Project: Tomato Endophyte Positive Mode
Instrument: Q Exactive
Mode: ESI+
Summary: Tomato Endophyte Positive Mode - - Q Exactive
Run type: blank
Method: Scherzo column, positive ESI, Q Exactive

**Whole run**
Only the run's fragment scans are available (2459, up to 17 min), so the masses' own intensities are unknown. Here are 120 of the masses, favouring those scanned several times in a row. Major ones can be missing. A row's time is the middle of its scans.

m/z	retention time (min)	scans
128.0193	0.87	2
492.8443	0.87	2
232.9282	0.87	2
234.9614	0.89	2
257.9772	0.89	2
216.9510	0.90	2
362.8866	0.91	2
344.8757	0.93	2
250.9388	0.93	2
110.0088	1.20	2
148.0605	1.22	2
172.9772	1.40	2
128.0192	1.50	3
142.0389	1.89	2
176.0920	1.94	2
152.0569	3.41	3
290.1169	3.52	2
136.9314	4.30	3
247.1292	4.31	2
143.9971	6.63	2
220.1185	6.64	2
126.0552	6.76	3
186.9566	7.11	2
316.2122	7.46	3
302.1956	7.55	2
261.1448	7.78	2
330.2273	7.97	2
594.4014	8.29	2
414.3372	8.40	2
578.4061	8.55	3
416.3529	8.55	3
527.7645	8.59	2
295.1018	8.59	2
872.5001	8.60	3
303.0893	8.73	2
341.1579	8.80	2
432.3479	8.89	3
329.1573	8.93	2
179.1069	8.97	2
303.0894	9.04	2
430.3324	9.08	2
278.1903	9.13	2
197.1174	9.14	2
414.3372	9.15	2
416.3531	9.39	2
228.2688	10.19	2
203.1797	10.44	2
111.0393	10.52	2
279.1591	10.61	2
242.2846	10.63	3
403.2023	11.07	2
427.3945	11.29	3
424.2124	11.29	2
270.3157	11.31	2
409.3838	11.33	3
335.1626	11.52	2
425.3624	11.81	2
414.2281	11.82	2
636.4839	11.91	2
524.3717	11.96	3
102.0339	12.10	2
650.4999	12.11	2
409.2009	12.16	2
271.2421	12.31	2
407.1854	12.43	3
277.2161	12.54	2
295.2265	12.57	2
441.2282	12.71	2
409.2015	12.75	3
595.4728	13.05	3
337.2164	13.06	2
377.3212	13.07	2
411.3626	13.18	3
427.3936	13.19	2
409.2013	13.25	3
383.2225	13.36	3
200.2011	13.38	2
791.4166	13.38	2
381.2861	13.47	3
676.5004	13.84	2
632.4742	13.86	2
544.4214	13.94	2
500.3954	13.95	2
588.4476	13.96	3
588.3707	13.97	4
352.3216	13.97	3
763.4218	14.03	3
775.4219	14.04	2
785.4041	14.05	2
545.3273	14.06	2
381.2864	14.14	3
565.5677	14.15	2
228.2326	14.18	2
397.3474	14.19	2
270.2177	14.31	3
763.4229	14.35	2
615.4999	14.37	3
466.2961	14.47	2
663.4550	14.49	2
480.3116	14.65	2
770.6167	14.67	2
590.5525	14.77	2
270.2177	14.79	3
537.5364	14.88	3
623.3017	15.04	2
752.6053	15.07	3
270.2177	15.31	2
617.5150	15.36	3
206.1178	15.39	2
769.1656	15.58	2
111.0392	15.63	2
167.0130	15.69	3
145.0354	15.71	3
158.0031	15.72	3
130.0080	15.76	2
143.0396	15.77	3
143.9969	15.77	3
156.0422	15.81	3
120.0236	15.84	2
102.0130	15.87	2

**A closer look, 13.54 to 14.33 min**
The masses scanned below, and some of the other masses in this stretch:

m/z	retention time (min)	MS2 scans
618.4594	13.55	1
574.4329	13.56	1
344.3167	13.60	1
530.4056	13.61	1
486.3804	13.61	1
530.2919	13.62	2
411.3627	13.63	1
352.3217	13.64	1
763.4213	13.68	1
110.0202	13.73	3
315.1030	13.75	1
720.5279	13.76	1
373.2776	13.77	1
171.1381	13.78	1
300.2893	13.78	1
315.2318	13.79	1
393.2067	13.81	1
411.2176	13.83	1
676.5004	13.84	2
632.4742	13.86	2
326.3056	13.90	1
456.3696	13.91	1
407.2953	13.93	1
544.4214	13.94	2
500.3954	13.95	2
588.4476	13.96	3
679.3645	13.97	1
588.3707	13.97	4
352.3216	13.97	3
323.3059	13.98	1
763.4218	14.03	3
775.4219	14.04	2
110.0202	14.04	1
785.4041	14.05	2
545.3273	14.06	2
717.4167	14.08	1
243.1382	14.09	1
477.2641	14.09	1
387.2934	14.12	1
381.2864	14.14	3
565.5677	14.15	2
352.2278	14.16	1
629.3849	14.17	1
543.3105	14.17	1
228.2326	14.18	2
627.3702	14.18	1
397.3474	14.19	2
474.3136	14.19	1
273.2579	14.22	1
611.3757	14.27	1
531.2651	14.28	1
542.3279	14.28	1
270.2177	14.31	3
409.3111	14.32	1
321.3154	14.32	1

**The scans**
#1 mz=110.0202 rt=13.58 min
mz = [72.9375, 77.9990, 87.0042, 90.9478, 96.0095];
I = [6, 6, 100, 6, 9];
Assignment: Reads as inorganic or metal-containing ion. Estimated probability 0.92.

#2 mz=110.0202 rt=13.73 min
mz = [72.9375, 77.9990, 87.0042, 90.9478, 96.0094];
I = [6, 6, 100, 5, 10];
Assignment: Reads as inorganic or metal-containing ion. Estimated probability 0.92.

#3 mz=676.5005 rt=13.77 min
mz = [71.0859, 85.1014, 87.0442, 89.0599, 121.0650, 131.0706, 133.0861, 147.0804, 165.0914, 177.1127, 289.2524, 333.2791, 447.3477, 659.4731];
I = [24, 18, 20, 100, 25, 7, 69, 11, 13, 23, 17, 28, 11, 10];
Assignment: Tentatively CCCCCCCCCCCCc1ccc(OCCOCCOCCOCCOCCOCCOCCOCCOCCO)cc1 or a related isomer (C36H66O10, [M+NH4]+). Estimated probability 0.52. Class: Phenol ethers.
Possible structures for C36H66O10 [M+NH4]+ (probability): CCCCCCCCCCCCc1ccc(OCCOCCOCCOCCOCCOCCOCCOCCOCCO)cc1: 0.31; not listed: 0.69
Peak formulas, by exact mass: 659.4731 C36H67O10+; 333.2791 C22H37O2+; 289.2524 C20H33O+; 165.0914 C10H13O2+; 147.0804 C10H11O+; 131.0706 C6H11O3+; 121.0650 C8H9O+; 87.0442 C4H7O2+; 85.1014 C6H13+; 71.0859 C5H11+

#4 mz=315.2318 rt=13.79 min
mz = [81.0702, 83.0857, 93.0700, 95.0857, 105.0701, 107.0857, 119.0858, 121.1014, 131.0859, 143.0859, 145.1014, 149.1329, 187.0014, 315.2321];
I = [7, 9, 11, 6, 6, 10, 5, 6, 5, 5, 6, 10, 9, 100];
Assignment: The ion is C21H31O2+. Estimated probability 0.99.
Peak formulas, by exact mass: 315.2321 precursor; 149.1329 C11H17+; 145.1014 C11H13+; 143.0859 C11H11+; 131.0859 C10H11+; 121.1014 C9H13+; 119.0858 C9H11+; 107.0857 C8H11+; 105.0701 C8H9+; 95.0857 C7H11+; 93.0700 C7H9+; 83.0857 C6H11+; 81.0702 C6H9+

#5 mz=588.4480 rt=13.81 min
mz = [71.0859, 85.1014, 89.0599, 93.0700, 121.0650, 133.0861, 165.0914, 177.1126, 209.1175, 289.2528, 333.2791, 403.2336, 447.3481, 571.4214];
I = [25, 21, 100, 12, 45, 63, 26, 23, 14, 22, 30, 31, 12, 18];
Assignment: Tentatively CCCCCCCCCCCCc1ccc(OCCOCCOCCOCCOCCOCCOCCO)cc1 or a related isomer (C32H58O8, [M+NH4]+). Estimated probability 0.52.
Possible structures for C32H58O8 [M+NH4]+ (probability): CCCCCCCCCCCCc1ccc(OCCOCCOCCOCCOCCOCCOCCO)cc1: 0.09; CCCCCCCCCCC(C)c1ccc(OCCOCCOCCOCCOCCOCCOCCO)cc1 (in silico): 0.03; not listed: 0.88
Peak formulas, by exact mass: 571.4214 C32H59O8+; 403.2336 C20H35O8+; 289.2528 C20H33O+; 209.1175 C12H17O3+; 165.0914 C10H13O2+; 121.0650 C8H9O+; 93.0700 C7H9+; 85.1014 C6H13+; 71.0859 C5H11+

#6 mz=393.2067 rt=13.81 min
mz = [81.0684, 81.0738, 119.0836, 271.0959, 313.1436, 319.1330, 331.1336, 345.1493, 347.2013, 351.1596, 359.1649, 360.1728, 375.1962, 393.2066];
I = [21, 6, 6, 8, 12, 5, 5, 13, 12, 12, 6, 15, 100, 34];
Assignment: Best ion formula, uncertain: C25H29O4+. Estimated probability 0.84.
Peak formulas, by exact mass: 393.2066 precursor; 375.1962 C25H27O3+; 360.1728 C24H24O3+•; 359.1649 C24H23O3+; 351.1596 C22H23O4+; 347.2013 C24H27O2+; 345.1493 C23H21O3+; 331.1336 C22H19O3+; 319.1330 C21H19O3+; 313.1436 C19H21O4+; 271.0959 C16H15O4+

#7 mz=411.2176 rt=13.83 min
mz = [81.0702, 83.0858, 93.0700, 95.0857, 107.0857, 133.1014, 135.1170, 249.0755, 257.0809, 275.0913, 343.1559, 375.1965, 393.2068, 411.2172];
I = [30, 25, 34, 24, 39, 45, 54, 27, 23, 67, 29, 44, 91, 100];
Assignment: The ion is C25H31O5+. Estimated probability 0.97.
Peak formulas, by exact mass: 411.2172 precursor; 393.2068 C25H29O4+; 375.1965 C25H27O3+; 343.1559 C20H23O5+; 275.0913 C15H15O5+; 257.0809 C15H13O4+; 249.0755 C13H13O5+; 135.1170 C10H15+; 133.1014 C10H13+; 107.0857 C8H11+; 95.0857 C7H11+; 93.0700 C7H9+; 83.0858 C6H11+; 81.0702 C6H9+

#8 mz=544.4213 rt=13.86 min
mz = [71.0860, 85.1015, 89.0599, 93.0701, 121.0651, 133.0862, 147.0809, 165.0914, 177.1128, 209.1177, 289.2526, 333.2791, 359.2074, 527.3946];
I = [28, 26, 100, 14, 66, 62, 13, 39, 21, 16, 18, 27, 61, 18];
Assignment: Likely formula C30H54O7 ([M+NH4]+, ion C30H58NO7+). Estimated probability 0.98. Class: Benzene and substituted derivatives.
Peak formulas, by exact mass: 527.3946 C30H55O7+; 359.2074 C18H31O7+; 289.2526 C20H33O+; 209.1177 C12H17O3+; 165.0914 C10H13O2+; 147.0809 C10H11O+; 121.0651 C8H9O+; 93.0701 C7H9+; 85.1015 C6H13+; 71.0860 C5H11+

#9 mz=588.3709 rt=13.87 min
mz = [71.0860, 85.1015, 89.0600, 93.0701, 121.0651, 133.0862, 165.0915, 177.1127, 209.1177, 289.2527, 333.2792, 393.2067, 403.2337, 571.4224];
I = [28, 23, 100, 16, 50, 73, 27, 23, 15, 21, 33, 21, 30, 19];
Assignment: Small ions: 133.0862 C6H13O3+, 121.0651 C8H9O+, 93.0701 C7H9+, 89.0600 C4H9O2+, 85.1015 C6H13+, 71.0860 C5H11+. Commonly read as 133.0862 (polyethylene glycol unit), 89.0600 (polyethylene glycol unit), though other structures fit.

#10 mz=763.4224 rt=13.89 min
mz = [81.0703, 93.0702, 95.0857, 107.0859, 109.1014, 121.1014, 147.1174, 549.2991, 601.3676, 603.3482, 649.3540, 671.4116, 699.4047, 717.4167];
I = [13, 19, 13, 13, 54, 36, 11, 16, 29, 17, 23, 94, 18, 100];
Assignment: Losses from the precursor: CH2O2 to 717.4167, CH2O2 + H2O to 699.4047, C6H10O5 to 601.3676. Small ions: 147.1174 C11H15+, 121.1014 C9H13+, 109.1014 C8H13+, 107.0859 C8H11+, 95.0857 C7H11+, 93.0702 C7H9+, 81.0703 C6H9+.

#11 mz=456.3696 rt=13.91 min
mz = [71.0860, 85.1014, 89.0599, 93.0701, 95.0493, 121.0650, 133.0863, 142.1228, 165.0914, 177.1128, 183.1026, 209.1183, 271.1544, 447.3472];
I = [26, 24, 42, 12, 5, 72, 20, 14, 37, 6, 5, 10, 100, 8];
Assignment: Likely formula C26H46O5 ([M+NH4]+, ion C26H50NO5+). Estimated probability 0.97.
Peak formulas, by exact mass: 271.1544 C14H23O5+; 209.1183 C12H17O3+; 183.1026 C10H15O3+; 165.0914 C10H13O2+; 121.0650 C8H9O+; 95.0493 C6H7O+; 93.0701 C7H9+; 85.1014 C6H13+; 71.0860 C5H11+

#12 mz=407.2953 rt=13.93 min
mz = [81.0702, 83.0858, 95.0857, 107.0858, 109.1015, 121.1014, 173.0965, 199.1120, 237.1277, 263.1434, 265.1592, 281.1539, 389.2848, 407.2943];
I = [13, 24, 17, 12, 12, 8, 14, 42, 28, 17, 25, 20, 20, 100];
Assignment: The ion is C28H39O2+. Estimated probability 0.97.
Peak formulas, by exact mass: 407.2943 precursor; 389.2848 C28H37O+; 281.1539 C19H21O2+; 265.1592 C19H21O+; 263.1434 C19H19O+; 237.1277 C17H17O+; 199.1120 C14H15O+; 173.0965 C12H13O+; 121.1014 C9H13+; 109.1015 C8H13+; 107.0858 C8H11+; 95.0857 C7H11+; 83.0858 C6H11+; 81.0702 C6H9+

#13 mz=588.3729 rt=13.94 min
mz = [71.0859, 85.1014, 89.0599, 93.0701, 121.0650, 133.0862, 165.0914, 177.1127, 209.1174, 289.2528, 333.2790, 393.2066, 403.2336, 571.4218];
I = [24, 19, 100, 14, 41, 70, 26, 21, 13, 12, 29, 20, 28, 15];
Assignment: Small ions: 133.0862 C6H13O3+, 121.0650 C8H9O+, 93.0701 C7H9+, 89.0599 C4H9O2+, 85.1014 C6H13+, 71.0859 C5H11+. Commonly read as 133.0862 (polyethylene glycol unit), 89.0599 (polyethylene glycol unit), though other structures fit. Ranked ion formulas (unconfirmed): C30H54NO10+ 0.24.

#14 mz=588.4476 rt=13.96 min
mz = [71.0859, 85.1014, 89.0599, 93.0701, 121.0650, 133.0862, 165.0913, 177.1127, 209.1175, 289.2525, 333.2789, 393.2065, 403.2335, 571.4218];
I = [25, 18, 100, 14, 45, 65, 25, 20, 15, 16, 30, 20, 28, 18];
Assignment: Tentatively CCCCCCCCCCCCc1ccc(OCCOCCOCCOCCOCCOCCOCCO)cc1 or a related isomer (C32H58O8, [M+NH4]+). Estimated probability 0.51.
Possible structures for C32H58O8 [M+NH4]+ (probability): CCCCCCCCCCCCc1ccc(OCCOCCOCCOCCOCCOCCOCCO)cc1: 0.09; CCCCCCCCCCC(C)c1ccc(OCCOCCOCCOCCOCCOCCOCCO)cc1 (in silico): 0.03; not listed: 0.88
Peak formulas, by exact mass: 571.4218 C32H59O8+; 403.2335 C20H35O8+; 289.2525 C20H33O+; 209.1175 C12H17O3+; 165.0913 C10H13O2+; 121.0650 C8H9O+; 93.0701 C7H9+; 85.1014 C6H13+; 71.0859 C5H11+

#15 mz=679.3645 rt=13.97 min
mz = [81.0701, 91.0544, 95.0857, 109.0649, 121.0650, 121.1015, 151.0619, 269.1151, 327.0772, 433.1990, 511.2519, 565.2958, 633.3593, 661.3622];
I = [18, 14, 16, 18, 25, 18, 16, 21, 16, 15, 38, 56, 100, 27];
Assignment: Losses from the precursor: CH2O2 to 633.3593. Small ions: 121.1015 C9H13+, 121.0650 C8H9O+, 109.0649 C7H9O+, 95.0857 C7H11+, 91.0544 C7H7+, 81.0701 C6H9+.

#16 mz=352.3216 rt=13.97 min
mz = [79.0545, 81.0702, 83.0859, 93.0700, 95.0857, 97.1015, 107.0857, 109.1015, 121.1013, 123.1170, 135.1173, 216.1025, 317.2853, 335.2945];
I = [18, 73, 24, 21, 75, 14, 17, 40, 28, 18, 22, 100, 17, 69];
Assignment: The ion is C22H42NO2+. Estimated probability 1.00.
Peak formulas, by exact mass: 335.2945 C22H39O2+; 317.2853 C22H37O+; 135.1173 C10H15+; 123.1170 C9H15+; 121.1013 C9H13+; 109.1015 C8H13+; 107.0857 C8H11+; 97.1015 C7H13+; 95.0857 C7H11+; 93.0700 C7H9+; 83.0859 C6H11+; 81.0702 C6H9+; 79.0545 C6H7+

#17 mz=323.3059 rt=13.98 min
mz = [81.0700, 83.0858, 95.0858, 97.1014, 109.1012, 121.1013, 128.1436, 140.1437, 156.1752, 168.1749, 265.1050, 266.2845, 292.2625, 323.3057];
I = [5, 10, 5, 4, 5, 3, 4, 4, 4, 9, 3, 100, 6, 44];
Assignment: The ion is C20H39N2O+. Estimated probability 0.96. Class: Organic carbonic acids and derivatives.
Possible structures for C20H38N2O [M+H]+ (probability): 1-methyl-3-[(9Z,12Z)-octadeca-9,12-dienyl]urea, CCCCCC=CCC=CCCCCCCCCNC(=O)NC: 0.22; CCCCCC=CCC=CCCCCCCCCNC(=O)CN (in silico): 0.05; not listed: 0.73
Peak formulas, by exact mass: 323.3057 precursor; 266.2845 C18H36N+; 168.1749 C11H22N+; 140.1437 C9H18N+; 128.1436 C8H18N+; 109.1012 C8H13+; 97.1014 C7H13+; 95.0858 C7H11+; 83.0858 C6H11+; 81.0700 C6H9+

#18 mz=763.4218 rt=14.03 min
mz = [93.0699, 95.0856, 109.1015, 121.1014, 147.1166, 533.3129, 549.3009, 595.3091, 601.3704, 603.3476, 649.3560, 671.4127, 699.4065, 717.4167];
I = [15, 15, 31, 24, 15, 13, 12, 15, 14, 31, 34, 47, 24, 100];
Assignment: Losses from the precursor: CH2O2 to 717.4167, CH2O2 + H2O to 699.4065, C6H10O5 to 601.3704. Small ions: 147.1166 C11H15+, 121.1014 C9H13+, 109.1015 C8H13+, 95.0856 C7H11+, 93.0699 C7H9+.

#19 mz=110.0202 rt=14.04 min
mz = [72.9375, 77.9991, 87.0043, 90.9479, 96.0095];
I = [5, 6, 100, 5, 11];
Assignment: Reads as inorganic or metal-containing ion. Estimated probability 0.92.

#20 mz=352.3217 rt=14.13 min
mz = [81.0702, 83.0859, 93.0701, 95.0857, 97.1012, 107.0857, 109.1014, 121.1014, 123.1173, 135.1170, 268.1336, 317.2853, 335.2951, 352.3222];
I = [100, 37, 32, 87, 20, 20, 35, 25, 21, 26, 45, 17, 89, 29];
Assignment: A weak lead: FA 22:3, C22H38O2, [M+NH4]+. Estimated probability 0.63.
Peak formulas, by exact mass: 352.3222 precursor; 335.2951 C22H39O2+; 317.2853 C22H37O+; 135.1170 C10H15+; 123.1173 C9H15+; 121.1014 C9H13+; 109.1014 C8H13+; 107.0857 C8H11+; 97.1012 C7H13+; 95.0857 C7H11+; 93.0701 C7H9+; 83.0859 C6H11+; 81.0702 C6H9+

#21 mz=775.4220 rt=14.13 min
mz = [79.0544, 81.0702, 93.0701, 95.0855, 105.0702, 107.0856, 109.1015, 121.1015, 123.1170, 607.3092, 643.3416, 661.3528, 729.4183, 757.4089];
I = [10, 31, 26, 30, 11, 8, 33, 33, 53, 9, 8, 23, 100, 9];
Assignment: Losses from the precursor: CH2O2 to 729.4183. Small ions: 123.1170 C9H15+, 121.1015 C9H13+, 109.1015 C8H13+, 107.0856 C8H11+, 105.0702 C8H9+, 95.0855 C7H11+, 93.0701 C7H9+, 81.0702 C6H9+, 79.0544 C6H7+.

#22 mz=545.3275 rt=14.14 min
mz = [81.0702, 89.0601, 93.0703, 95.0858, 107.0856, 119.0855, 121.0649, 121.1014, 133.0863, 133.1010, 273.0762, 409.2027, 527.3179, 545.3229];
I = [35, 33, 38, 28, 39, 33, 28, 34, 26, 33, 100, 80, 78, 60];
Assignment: Losses from the precursor: H2O to 527.3179. Small ions: 133.1010 C10H13+, 133.0863 C6H13O3+, 121.1014 C9H13+, 121.0649 C8H9O+, 119.0855 C9H11+, 107.0856 C8H11+, 95.0858 C7H11+, 93.0703 C7H9+, 89.0601 C4H9O2+, 81.0702 C6H9+. Commonly read as 133.0863 (polyethylene glycol unit), 89.0601 (polyethylene glycol unit), though other structures fit.

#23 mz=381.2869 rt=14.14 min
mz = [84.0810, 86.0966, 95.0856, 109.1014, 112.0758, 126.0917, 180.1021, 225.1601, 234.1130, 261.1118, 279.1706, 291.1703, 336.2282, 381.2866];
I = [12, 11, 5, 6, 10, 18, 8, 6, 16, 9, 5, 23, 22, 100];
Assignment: Losses from the precursor: C2H7N to 336.2282. Small ions: 126.0917 C7H12NO+, 112.0758 C6H10NO+, 109.1014 C8H13+, 95.0856 C7H11+, 86.0966 C5H12N+, 84.0810 C5H10N+. Commonly read as 86.0966 (leucine or isoleucine immonium), 84.0810 (lysine or pipecolate immonium), though other structures fit. Ranked ion formulas (unconfirmed): C20H37N4O3+ 0.11.

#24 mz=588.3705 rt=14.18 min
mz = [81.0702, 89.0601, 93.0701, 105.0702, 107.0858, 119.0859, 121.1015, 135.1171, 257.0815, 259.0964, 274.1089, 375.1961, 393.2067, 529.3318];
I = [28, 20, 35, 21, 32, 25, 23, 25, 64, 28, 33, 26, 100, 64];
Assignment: Small ions: 135.1171 C10H15+, 121.1015 C9H13+, 119.0859 C9H11+, 107.0858 C8H11+, 105.0702 C8H9+, 93.0701 C7H9+, 89.0601 C4H9O2+, 81.0702 C6H9+. Commonly read as 89.0601 (polyethylene glycol unit), though other structures fit. Ranked ion formulas (unconfirmed): C37H50NO5+ 0.24.

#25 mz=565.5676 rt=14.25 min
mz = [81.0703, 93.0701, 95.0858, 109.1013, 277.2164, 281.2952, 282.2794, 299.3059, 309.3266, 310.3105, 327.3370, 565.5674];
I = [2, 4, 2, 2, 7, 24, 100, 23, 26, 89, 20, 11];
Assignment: Likely N-[2-(hexadecanoylamino)ethyl]octadecanamide, CCCCCCCCCCCCCCCCCC(=O)NCCNC(=O)CCCCCCCCCCCCCCC or a close isomer (C36H72N2O2, [M+H]+). Estimated probability 0.73. Class: Fatty Acyls.
Peak formulas, by exact mass: 565.5674 precursor; 327.3370 C20H43N2O+; 310.3105 C20H40NO+; 309.3266 C20H41N2+; 299.3059 C18H39N2O+; 282.2794 C18H36NO+; 281.2952 C18H37N2+; 277.2164 C18H29O2+

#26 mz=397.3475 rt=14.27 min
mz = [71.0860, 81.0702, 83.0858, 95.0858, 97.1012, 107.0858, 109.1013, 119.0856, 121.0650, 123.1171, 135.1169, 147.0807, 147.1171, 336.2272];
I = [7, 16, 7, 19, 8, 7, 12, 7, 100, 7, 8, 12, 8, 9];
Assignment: Likely formula C28H44O ([M+H]+, ion C28H45O+). Estimated probability 0.73.
Possible structures for C28H44O [M+H]+ (probability): CC(C)C(C)CCC(C)C1CCC2C3CCC4=CC(=O)C=CC4(C)C3CCC12C (in silico): 0.10; CCC(CCC(C)C1CCC2C1CCC1C2CCC2=CC(=O)C=CC21C)C(C)C: 0.06; not listed: 0.84
Peak formulas, by exact mass: 147.1171 C11H15+; 147.0807 C10H11O+; 135.1169 C10H15+; 123.1171 C9H15+; 121.0650 C8H9O+; 119.0856 C9H11+; 109.1013 C8H13+; 107.0858 C8H11+; 97.1012 C7H13+; 95.0858 C7H11+; 83.0858 C6H11+; 81.0702 C6H9+; 71.0860 C5H11+

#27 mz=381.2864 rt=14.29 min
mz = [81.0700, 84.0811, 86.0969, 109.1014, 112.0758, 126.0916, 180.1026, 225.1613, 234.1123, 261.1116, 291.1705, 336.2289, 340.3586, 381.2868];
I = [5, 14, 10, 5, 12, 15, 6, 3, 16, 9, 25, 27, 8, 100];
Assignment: Best ion formula, uncertain: C20H37N4O3+. A better scan would help confirm this. Estimated probability 0.72.
Possible structures for C20H36N4O3 [M+H]+ (probability): CCCCN1C(=O)C(CC(=O)NCCCN(C)C)CC(C(=O)N(C)C)=C1C: 0.37; not listed: 0.63
Peak formulas, by exact mass: 381.2868 precursor; 336.2289 C18H30N3O3+; 180.1026 C10H14NO2+; 126.0916 C7H12NO+; 112.0758 C6H10NO+; 109.1014 C8H13+; 86.0969 C5H12N+; 84.0811 C5H10N+; 81.0700 C6H9+

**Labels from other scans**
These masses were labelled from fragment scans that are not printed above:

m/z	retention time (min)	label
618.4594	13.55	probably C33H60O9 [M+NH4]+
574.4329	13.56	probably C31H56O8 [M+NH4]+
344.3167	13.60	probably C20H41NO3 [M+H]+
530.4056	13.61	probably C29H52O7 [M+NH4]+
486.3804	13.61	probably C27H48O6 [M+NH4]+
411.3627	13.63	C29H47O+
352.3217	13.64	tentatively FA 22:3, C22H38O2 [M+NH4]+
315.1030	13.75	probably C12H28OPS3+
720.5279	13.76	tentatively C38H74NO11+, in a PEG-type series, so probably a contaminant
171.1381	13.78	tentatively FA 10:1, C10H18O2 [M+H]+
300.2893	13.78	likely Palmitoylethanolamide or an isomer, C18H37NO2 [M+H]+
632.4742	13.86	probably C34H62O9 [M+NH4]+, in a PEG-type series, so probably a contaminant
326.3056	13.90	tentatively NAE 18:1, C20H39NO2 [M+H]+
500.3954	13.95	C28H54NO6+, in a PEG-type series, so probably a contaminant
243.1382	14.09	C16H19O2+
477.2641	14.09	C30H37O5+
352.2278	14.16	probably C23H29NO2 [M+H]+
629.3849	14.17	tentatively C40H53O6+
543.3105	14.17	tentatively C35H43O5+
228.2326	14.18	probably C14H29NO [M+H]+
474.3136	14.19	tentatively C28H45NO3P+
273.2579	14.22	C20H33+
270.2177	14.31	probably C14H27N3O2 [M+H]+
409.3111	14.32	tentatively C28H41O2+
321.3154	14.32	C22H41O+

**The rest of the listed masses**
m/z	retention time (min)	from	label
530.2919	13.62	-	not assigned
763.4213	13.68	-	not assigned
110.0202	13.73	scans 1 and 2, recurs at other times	probably an inorganic or metal-containing ion (perhaps background, or a peak's tail)
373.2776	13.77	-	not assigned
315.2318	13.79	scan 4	C21H31O2+
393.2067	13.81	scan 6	tentatively C25H29O4+
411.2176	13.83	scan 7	C25H31O5+
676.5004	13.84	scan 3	tentatively CCCCCCCCCCCCc1ccc(OCCOCCOCCOCCOCCOCCOCCOCCOCCO)cc1 or an isomer, C36H66O10 [M+NH4]+, usually a lab contaminant
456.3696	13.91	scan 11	probably C26H46O5 [M+NH4]+, in a PEG-type series, so probably a contaminant
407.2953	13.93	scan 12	C28H39O2+
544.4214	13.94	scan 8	probably C30H54O7 [M+NH4]+, in a PEG-type series, so probably a contaminant
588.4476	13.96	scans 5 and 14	tentatively CCCCCCCCCCCCc1ccc(OCCOCCOCCOCCOCCOCCOCCO)cc1 or an isomer, C32H58O8 [M+NH4]+, usually a lab contaminant
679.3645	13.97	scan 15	not assigned
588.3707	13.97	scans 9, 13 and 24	not assigned
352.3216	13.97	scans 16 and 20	tentatively FA 22:3, C22H38O2 [M+NH4]+
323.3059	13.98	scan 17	C20H39N2O+
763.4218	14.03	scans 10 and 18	not assigned
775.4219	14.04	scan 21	not assigned
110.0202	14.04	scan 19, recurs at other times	probably an inorganic or metal-containing ion (perhaps background, or a peak's tail)
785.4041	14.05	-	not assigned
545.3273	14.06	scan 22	not assigned
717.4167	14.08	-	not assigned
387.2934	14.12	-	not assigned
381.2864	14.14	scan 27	tentatively C20H37N4O3+
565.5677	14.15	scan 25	likely N-[2-(hexadecanoylamino)ethyl]octadecanamide or an isomer, C36H72N2O2 [M+H]+, usually a lab contaminant
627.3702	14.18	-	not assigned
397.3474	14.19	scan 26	probably C28H44O [M+H]+
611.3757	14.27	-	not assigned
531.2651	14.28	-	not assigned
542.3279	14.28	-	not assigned